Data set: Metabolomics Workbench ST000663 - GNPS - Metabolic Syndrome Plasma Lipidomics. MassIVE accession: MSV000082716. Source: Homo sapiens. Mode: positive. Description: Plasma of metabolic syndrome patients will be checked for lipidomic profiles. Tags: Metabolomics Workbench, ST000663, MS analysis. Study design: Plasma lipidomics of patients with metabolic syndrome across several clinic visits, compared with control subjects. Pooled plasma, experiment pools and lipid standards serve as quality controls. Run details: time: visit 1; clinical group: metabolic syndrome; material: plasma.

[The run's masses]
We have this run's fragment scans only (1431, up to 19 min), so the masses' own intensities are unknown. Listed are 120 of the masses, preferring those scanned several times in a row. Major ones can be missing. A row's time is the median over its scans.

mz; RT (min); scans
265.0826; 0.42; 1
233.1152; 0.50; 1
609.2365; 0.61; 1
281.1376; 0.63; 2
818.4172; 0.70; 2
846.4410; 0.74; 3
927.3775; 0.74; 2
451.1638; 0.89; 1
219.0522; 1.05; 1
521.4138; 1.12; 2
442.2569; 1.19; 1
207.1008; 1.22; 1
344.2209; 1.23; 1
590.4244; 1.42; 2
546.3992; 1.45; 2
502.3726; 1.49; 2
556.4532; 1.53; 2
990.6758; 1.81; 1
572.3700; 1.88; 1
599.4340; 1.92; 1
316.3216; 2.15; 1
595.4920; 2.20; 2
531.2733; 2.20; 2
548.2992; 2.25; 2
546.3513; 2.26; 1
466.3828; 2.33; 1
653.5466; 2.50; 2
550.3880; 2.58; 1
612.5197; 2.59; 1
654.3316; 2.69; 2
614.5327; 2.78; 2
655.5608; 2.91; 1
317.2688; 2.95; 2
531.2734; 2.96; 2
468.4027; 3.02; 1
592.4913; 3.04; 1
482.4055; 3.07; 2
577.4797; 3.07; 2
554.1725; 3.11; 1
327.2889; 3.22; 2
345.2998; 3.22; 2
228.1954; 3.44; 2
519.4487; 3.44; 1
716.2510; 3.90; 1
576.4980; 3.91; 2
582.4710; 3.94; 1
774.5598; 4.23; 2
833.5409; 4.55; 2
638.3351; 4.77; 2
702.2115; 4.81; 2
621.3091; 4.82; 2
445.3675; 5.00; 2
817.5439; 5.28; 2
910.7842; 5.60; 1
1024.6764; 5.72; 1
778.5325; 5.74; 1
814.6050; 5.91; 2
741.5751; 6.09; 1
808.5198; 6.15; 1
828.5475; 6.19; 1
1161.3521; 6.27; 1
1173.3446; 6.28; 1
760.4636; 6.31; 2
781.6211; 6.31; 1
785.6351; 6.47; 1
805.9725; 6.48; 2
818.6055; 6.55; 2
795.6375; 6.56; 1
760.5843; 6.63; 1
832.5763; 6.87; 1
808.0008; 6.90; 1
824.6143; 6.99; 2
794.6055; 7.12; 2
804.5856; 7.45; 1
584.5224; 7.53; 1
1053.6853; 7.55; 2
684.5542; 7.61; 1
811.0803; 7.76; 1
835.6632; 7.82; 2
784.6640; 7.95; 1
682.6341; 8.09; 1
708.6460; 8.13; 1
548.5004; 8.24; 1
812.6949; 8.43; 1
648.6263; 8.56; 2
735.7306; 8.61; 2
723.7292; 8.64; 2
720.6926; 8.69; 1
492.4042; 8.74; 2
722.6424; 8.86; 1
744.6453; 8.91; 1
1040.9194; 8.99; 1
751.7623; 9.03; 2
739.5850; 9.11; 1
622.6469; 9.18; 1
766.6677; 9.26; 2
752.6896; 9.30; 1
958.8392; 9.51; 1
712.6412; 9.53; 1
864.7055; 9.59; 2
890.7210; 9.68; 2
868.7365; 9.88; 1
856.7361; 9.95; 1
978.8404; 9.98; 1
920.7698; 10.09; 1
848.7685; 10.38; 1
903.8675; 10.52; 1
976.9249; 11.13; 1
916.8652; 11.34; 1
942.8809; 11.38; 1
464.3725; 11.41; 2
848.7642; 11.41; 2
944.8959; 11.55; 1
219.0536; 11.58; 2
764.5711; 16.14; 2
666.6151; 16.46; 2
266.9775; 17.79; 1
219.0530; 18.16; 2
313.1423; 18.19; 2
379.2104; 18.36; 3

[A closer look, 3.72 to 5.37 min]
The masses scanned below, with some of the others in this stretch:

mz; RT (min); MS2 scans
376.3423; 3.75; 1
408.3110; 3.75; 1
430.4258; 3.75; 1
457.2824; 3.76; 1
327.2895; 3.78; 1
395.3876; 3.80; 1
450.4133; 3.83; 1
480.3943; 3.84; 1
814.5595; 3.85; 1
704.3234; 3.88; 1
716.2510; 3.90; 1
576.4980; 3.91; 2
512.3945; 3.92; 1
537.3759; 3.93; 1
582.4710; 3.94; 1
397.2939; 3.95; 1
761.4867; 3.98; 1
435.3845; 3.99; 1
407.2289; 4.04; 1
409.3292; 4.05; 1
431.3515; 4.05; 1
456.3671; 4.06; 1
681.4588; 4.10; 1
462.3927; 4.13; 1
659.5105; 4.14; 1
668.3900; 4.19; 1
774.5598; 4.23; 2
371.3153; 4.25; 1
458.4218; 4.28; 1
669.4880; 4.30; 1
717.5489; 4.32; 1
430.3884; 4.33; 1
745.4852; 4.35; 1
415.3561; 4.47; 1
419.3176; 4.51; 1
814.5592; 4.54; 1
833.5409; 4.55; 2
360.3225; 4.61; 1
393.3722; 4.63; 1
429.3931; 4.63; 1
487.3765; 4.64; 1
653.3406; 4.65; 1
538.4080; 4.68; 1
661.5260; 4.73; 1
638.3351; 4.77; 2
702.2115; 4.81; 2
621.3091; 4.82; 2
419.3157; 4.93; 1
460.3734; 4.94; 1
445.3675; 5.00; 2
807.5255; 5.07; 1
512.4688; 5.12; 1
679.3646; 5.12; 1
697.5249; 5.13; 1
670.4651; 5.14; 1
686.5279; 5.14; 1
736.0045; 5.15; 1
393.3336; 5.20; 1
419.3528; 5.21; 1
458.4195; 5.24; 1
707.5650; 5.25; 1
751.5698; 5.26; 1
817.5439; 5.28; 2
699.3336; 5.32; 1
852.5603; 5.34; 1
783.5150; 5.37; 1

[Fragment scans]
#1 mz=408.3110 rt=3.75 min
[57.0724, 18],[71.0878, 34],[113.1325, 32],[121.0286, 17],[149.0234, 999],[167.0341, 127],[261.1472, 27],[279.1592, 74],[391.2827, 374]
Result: Ion C24H42NO4+, likely [M+NH4]+ of C24H38O4; structure open. (p = 0.87). Class: Benzene and substituted derivatives.
Assigned peaks:
- 391.2827: C24H39O4+
- 279.1592: C16H23O4+
- 167.0341: C8H7O4+
- 149.0234: C8H5O3+

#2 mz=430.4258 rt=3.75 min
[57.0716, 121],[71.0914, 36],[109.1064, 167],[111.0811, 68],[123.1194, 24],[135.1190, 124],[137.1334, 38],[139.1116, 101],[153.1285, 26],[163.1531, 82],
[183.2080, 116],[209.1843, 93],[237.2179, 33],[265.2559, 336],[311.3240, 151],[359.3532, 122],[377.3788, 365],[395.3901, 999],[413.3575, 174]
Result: Tentative composition C26H56NO3+. (p = 0.56).
Assigned peaks:
- 395.3901: C26H51O2+
- 377.3788: C26H49O+
- 359.3532: C22H47O3+
- 139.1116: C9H15O+
- 111.0811: C7H11O+

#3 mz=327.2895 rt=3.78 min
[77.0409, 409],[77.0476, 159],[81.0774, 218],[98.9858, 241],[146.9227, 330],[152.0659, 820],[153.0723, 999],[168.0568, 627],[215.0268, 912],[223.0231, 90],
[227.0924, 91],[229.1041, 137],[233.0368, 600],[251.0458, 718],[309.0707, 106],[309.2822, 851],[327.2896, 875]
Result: Tentative composition C20H39O3+. This spectrum alone may not be enough to confirm it.

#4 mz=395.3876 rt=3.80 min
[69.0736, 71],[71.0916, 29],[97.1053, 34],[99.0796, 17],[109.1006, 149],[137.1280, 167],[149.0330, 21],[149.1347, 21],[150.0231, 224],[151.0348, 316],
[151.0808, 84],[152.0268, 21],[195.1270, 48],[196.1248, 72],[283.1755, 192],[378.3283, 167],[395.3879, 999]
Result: Tentative composition C26H51O2+. A better scan would help confirm this.

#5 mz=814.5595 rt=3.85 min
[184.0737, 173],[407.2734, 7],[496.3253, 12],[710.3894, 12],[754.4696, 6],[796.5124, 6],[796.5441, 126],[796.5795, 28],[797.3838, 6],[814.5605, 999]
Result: Tentative composition C44H81NO10P+. A better scan would help confirm this. (p = 0.70).
Assigned peaks:
- 814.5605: precursor
- 184.0737: C5H15NO4P+

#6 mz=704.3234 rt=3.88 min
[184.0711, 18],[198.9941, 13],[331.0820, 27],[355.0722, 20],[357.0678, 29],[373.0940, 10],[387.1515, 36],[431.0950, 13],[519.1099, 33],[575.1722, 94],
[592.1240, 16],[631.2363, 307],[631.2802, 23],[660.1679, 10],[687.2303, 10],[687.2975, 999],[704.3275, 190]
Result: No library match. No formula scored well. Losses from the precursor: NH3 to 687.2975.

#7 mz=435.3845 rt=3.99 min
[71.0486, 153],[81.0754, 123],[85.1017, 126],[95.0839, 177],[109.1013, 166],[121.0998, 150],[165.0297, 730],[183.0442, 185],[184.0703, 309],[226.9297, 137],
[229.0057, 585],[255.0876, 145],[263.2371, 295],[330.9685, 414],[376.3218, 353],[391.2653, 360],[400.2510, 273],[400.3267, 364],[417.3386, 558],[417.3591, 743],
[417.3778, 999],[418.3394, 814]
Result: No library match. No formula scored well. Losses from the precursor: H2O to 417.3778. Small ions: 109.1013 C8H13+, 85.1017 C6H13+.

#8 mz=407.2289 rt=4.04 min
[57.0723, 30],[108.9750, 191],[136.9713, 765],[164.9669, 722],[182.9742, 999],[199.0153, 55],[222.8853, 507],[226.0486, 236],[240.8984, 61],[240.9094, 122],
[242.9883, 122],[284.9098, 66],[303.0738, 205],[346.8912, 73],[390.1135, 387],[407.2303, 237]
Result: Tentative composition C20H39O4S2+. A better scan would help confirm this.

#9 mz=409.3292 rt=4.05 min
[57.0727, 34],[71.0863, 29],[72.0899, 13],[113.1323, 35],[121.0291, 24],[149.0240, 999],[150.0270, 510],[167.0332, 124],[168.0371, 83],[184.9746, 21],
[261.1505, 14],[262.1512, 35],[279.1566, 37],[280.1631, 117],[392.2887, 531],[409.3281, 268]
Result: Tentative composition C23H46NaO4+. Another ion of the same compound would help confirm this.

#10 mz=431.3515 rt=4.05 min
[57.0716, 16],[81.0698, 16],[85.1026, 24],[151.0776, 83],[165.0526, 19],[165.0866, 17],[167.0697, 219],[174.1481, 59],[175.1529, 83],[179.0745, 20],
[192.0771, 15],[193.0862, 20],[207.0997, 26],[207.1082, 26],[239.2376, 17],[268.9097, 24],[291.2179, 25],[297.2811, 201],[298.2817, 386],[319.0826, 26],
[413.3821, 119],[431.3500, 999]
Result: Tentative composition C28H47O3+. This spectrum alone may not be enough to confirm it.

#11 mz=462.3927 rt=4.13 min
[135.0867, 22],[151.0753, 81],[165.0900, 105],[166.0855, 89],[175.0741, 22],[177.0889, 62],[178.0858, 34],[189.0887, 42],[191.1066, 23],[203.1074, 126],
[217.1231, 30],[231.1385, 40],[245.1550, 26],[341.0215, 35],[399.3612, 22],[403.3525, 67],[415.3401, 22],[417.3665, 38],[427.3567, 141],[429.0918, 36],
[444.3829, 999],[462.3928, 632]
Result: Tentative composition C29H52NO3+. (p = 0.67).
Assigned peaks:
- 462.3928: precursor
- 444.3829: C29H50NO2+
- 427.3567: C29H47O2+
- 231.1385: C15H19O2+
- 203.1074: C13H15O2+
- 151.0753: C9H11O2+

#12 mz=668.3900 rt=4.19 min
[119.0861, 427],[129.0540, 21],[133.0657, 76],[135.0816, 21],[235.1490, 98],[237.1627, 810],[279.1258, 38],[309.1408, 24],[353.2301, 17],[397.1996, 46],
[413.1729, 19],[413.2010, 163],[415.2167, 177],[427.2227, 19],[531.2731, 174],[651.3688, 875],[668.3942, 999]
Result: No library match. No formula scored well. Losses from the precursor: NH3 to 651.3688. Small ions: 119.0861 C9H11+.

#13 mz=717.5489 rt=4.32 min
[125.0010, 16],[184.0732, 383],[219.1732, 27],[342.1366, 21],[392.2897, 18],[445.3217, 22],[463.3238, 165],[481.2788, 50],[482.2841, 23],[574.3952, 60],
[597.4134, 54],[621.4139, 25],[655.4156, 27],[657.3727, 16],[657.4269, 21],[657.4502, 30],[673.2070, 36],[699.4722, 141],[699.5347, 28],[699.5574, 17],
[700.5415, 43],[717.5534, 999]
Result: Tentative composition C39H78N2O7P+. A better scan would help confirm this.

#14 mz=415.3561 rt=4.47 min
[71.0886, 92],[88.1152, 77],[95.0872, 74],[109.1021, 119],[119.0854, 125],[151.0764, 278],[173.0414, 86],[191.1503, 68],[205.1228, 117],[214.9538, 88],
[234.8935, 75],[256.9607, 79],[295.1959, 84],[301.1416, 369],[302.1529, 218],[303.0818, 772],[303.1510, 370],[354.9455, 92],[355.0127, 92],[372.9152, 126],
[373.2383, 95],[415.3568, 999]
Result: Tentative composition C28H47O2+. This spectrum alone may not be enough to confirm it.

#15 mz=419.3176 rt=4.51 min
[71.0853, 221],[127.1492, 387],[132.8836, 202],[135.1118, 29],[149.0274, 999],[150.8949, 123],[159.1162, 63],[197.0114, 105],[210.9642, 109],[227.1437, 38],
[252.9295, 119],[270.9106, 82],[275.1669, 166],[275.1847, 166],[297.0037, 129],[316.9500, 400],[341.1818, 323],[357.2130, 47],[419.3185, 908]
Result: Tentative composition C26H43O4+. A better scan would help confirm this.

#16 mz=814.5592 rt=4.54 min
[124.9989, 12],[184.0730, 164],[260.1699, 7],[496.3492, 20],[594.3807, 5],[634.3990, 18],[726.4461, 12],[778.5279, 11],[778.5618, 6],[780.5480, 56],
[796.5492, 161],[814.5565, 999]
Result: Tentative composition C44H81NO10P+. (p = 0.83). Class: Glycerophospholipids.
Assigned peaks:
- 814.5565: precursor
- 796.5492: C44H79NO9P+
- 184.0730: C5H15NO4P+

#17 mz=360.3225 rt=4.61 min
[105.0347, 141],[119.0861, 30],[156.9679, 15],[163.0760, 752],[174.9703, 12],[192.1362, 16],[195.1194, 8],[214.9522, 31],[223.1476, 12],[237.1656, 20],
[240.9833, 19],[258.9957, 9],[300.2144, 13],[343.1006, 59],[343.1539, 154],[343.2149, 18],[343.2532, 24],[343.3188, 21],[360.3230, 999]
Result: Tentative composition C22H43NNaO+. Another ion of the same compound would help confirm this.

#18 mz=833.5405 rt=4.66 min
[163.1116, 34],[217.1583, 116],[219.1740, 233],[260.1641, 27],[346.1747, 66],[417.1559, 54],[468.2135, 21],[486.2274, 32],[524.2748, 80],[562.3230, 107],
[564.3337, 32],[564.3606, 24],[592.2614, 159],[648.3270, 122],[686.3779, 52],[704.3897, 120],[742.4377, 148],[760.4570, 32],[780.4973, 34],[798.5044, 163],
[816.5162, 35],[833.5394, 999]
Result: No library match. No formula scored well. Losses from the precursor: NH3 to 816.5162, H2O + NH3 to 798.5044.

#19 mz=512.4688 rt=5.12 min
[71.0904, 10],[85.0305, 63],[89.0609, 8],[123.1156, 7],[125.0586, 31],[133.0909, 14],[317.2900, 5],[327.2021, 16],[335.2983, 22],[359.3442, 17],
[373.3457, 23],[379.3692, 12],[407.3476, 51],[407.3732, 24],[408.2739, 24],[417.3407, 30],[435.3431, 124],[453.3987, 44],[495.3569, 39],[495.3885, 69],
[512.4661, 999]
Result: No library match. No formula scored well. Losses from the precursor: C3H9N to 453.3987. Small ions: 89.0609 C4H9O2+.

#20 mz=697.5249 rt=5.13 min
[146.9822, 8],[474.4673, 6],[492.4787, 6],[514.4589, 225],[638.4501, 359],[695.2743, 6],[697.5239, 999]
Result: Lipid SM 32:1;O2 (C37H75N2O6P, [M+Na]+); chains and positions are not fixed. (p = 0.97).
Assigned peaks:
- 697.5239: precursor
- 638.4501: C34H66NNaO6P+
- 514.4589: C32H61NNaO2+

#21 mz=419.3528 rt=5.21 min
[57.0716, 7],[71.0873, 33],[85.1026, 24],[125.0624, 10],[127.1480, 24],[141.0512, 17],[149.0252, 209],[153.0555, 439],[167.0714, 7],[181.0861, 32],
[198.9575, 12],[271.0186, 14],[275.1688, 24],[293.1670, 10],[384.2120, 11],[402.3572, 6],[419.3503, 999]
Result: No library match. No formula scored well. Small ions: 153.0555 C8H9O3+, 127.1480 C9H19+.

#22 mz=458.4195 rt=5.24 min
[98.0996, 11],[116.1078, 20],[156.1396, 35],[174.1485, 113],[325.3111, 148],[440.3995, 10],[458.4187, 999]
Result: Ion C27H56NO4+, likely [M+H]+ of C27H55NO4; structure open. (p = 0.94). Class: Fatty Acyls.
Assigned peaks:
- 458.4187: precursor
- 325.3111: C21H41O2+
- 174.1485: C9H20NO2+
- 156.1396: C9H18NO+
- 116.1078: C6H14NO+
Candidates for C27H55NO4 [M+H]+, with the chance of each:
- CCCCCCCCCCCCCCCCCC(=O)OC(C)CN(CC(C)O)CC(C)O (in silico), p=0.10
- none of these, p=0.90

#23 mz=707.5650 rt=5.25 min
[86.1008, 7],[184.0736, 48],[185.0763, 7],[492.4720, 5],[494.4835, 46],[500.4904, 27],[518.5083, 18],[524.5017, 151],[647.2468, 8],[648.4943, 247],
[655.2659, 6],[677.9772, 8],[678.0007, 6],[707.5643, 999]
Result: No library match. Ranked ion formulas (unconfirmed): C38H80N2O7P+, score 0.12. Losses from the precursor: C3H9N to 648.4943.

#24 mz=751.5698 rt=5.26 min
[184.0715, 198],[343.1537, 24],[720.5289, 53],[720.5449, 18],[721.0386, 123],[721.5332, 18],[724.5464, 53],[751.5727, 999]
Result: Tentative composition C41H81N2NaO6P+. This spectrum alone may not be enough to confirm it.

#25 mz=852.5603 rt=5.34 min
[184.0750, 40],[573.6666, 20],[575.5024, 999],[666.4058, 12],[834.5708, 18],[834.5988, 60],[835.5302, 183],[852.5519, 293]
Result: phosphatidylinositol; PI 34:2; C43H79O13P; [M+NH4]+.
Assigned peaks:
- 852.5519: precursor
- 835.5302: C43H80O13P+
- 575.5024: C37H67O4+

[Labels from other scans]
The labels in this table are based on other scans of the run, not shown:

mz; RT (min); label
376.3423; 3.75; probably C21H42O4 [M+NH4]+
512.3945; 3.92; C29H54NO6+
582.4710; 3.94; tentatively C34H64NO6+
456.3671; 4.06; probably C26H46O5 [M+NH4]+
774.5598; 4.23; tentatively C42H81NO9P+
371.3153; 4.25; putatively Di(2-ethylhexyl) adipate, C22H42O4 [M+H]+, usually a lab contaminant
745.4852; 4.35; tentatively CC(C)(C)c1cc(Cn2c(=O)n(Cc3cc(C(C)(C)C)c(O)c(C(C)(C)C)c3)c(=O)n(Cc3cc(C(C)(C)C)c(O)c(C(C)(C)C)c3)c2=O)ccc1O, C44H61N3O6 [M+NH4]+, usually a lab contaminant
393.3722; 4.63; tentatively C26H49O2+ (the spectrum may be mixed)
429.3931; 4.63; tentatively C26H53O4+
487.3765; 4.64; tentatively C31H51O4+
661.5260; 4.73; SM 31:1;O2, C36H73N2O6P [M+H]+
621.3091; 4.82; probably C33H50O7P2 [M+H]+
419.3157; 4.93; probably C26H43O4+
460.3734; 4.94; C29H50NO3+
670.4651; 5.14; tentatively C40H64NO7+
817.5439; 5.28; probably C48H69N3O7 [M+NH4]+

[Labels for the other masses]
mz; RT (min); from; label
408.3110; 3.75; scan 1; probably C24H38O4 [M+NH4]+
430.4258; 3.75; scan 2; tentatively C26H56NO3+
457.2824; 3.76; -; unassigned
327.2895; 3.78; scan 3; tentatively C20H39O3+
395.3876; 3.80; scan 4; tentatively C26H51O2+
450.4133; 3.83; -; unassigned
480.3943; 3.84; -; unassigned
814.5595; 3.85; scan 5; tentatively C44H81NO10P+
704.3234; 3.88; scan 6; unassigned
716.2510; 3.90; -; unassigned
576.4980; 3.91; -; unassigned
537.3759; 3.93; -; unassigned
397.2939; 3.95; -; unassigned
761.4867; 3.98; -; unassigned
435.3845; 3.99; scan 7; unassigned
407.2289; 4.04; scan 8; tentatively C20H39O4S2+
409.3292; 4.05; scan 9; tentatively C23H46NaO4+
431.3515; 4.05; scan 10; tentatively C28H47O3+
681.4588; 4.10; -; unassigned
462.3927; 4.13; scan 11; tentatively C29H52NO3+
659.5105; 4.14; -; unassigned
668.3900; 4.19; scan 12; unassigned
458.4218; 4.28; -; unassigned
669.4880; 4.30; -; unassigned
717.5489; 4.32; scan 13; tentatively C39H78N2O7P+
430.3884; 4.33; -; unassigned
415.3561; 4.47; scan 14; tentatively C28H47O2+
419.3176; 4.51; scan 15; tentatively C26H43O4+
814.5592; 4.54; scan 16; tentatively C44H81NO10P+
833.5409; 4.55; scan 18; unassigned
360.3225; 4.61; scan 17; tentatively C22H43NNaO+
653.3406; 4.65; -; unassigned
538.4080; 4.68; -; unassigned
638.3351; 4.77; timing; probably [M+NH4]+ of the molecule that gives 621.3091 (C33H50O7P2)
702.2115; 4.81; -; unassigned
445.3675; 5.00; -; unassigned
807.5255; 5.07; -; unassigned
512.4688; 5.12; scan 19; unassigned
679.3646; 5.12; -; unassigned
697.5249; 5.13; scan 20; SM 32:1;O2, C37H75N2O6P [M+Na]+
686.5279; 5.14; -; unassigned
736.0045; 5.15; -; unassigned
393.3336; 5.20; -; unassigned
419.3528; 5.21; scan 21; unassigned
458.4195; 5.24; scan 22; probably C27H55NO4 [M+H]+
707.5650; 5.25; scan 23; unassigned
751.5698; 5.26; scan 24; tentatively C41H81N2NaO6P+
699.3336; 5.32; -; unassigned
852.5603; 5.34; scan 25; PI 34:2, C43H79O13P [M+NH4]+
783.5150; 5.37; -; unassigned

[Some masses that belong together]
- At 4.82 min, 2 masses probably come from one molecule, C33H50O7P2: 621.3091 [M+H]+ and 638.3351 [M+NH4]+.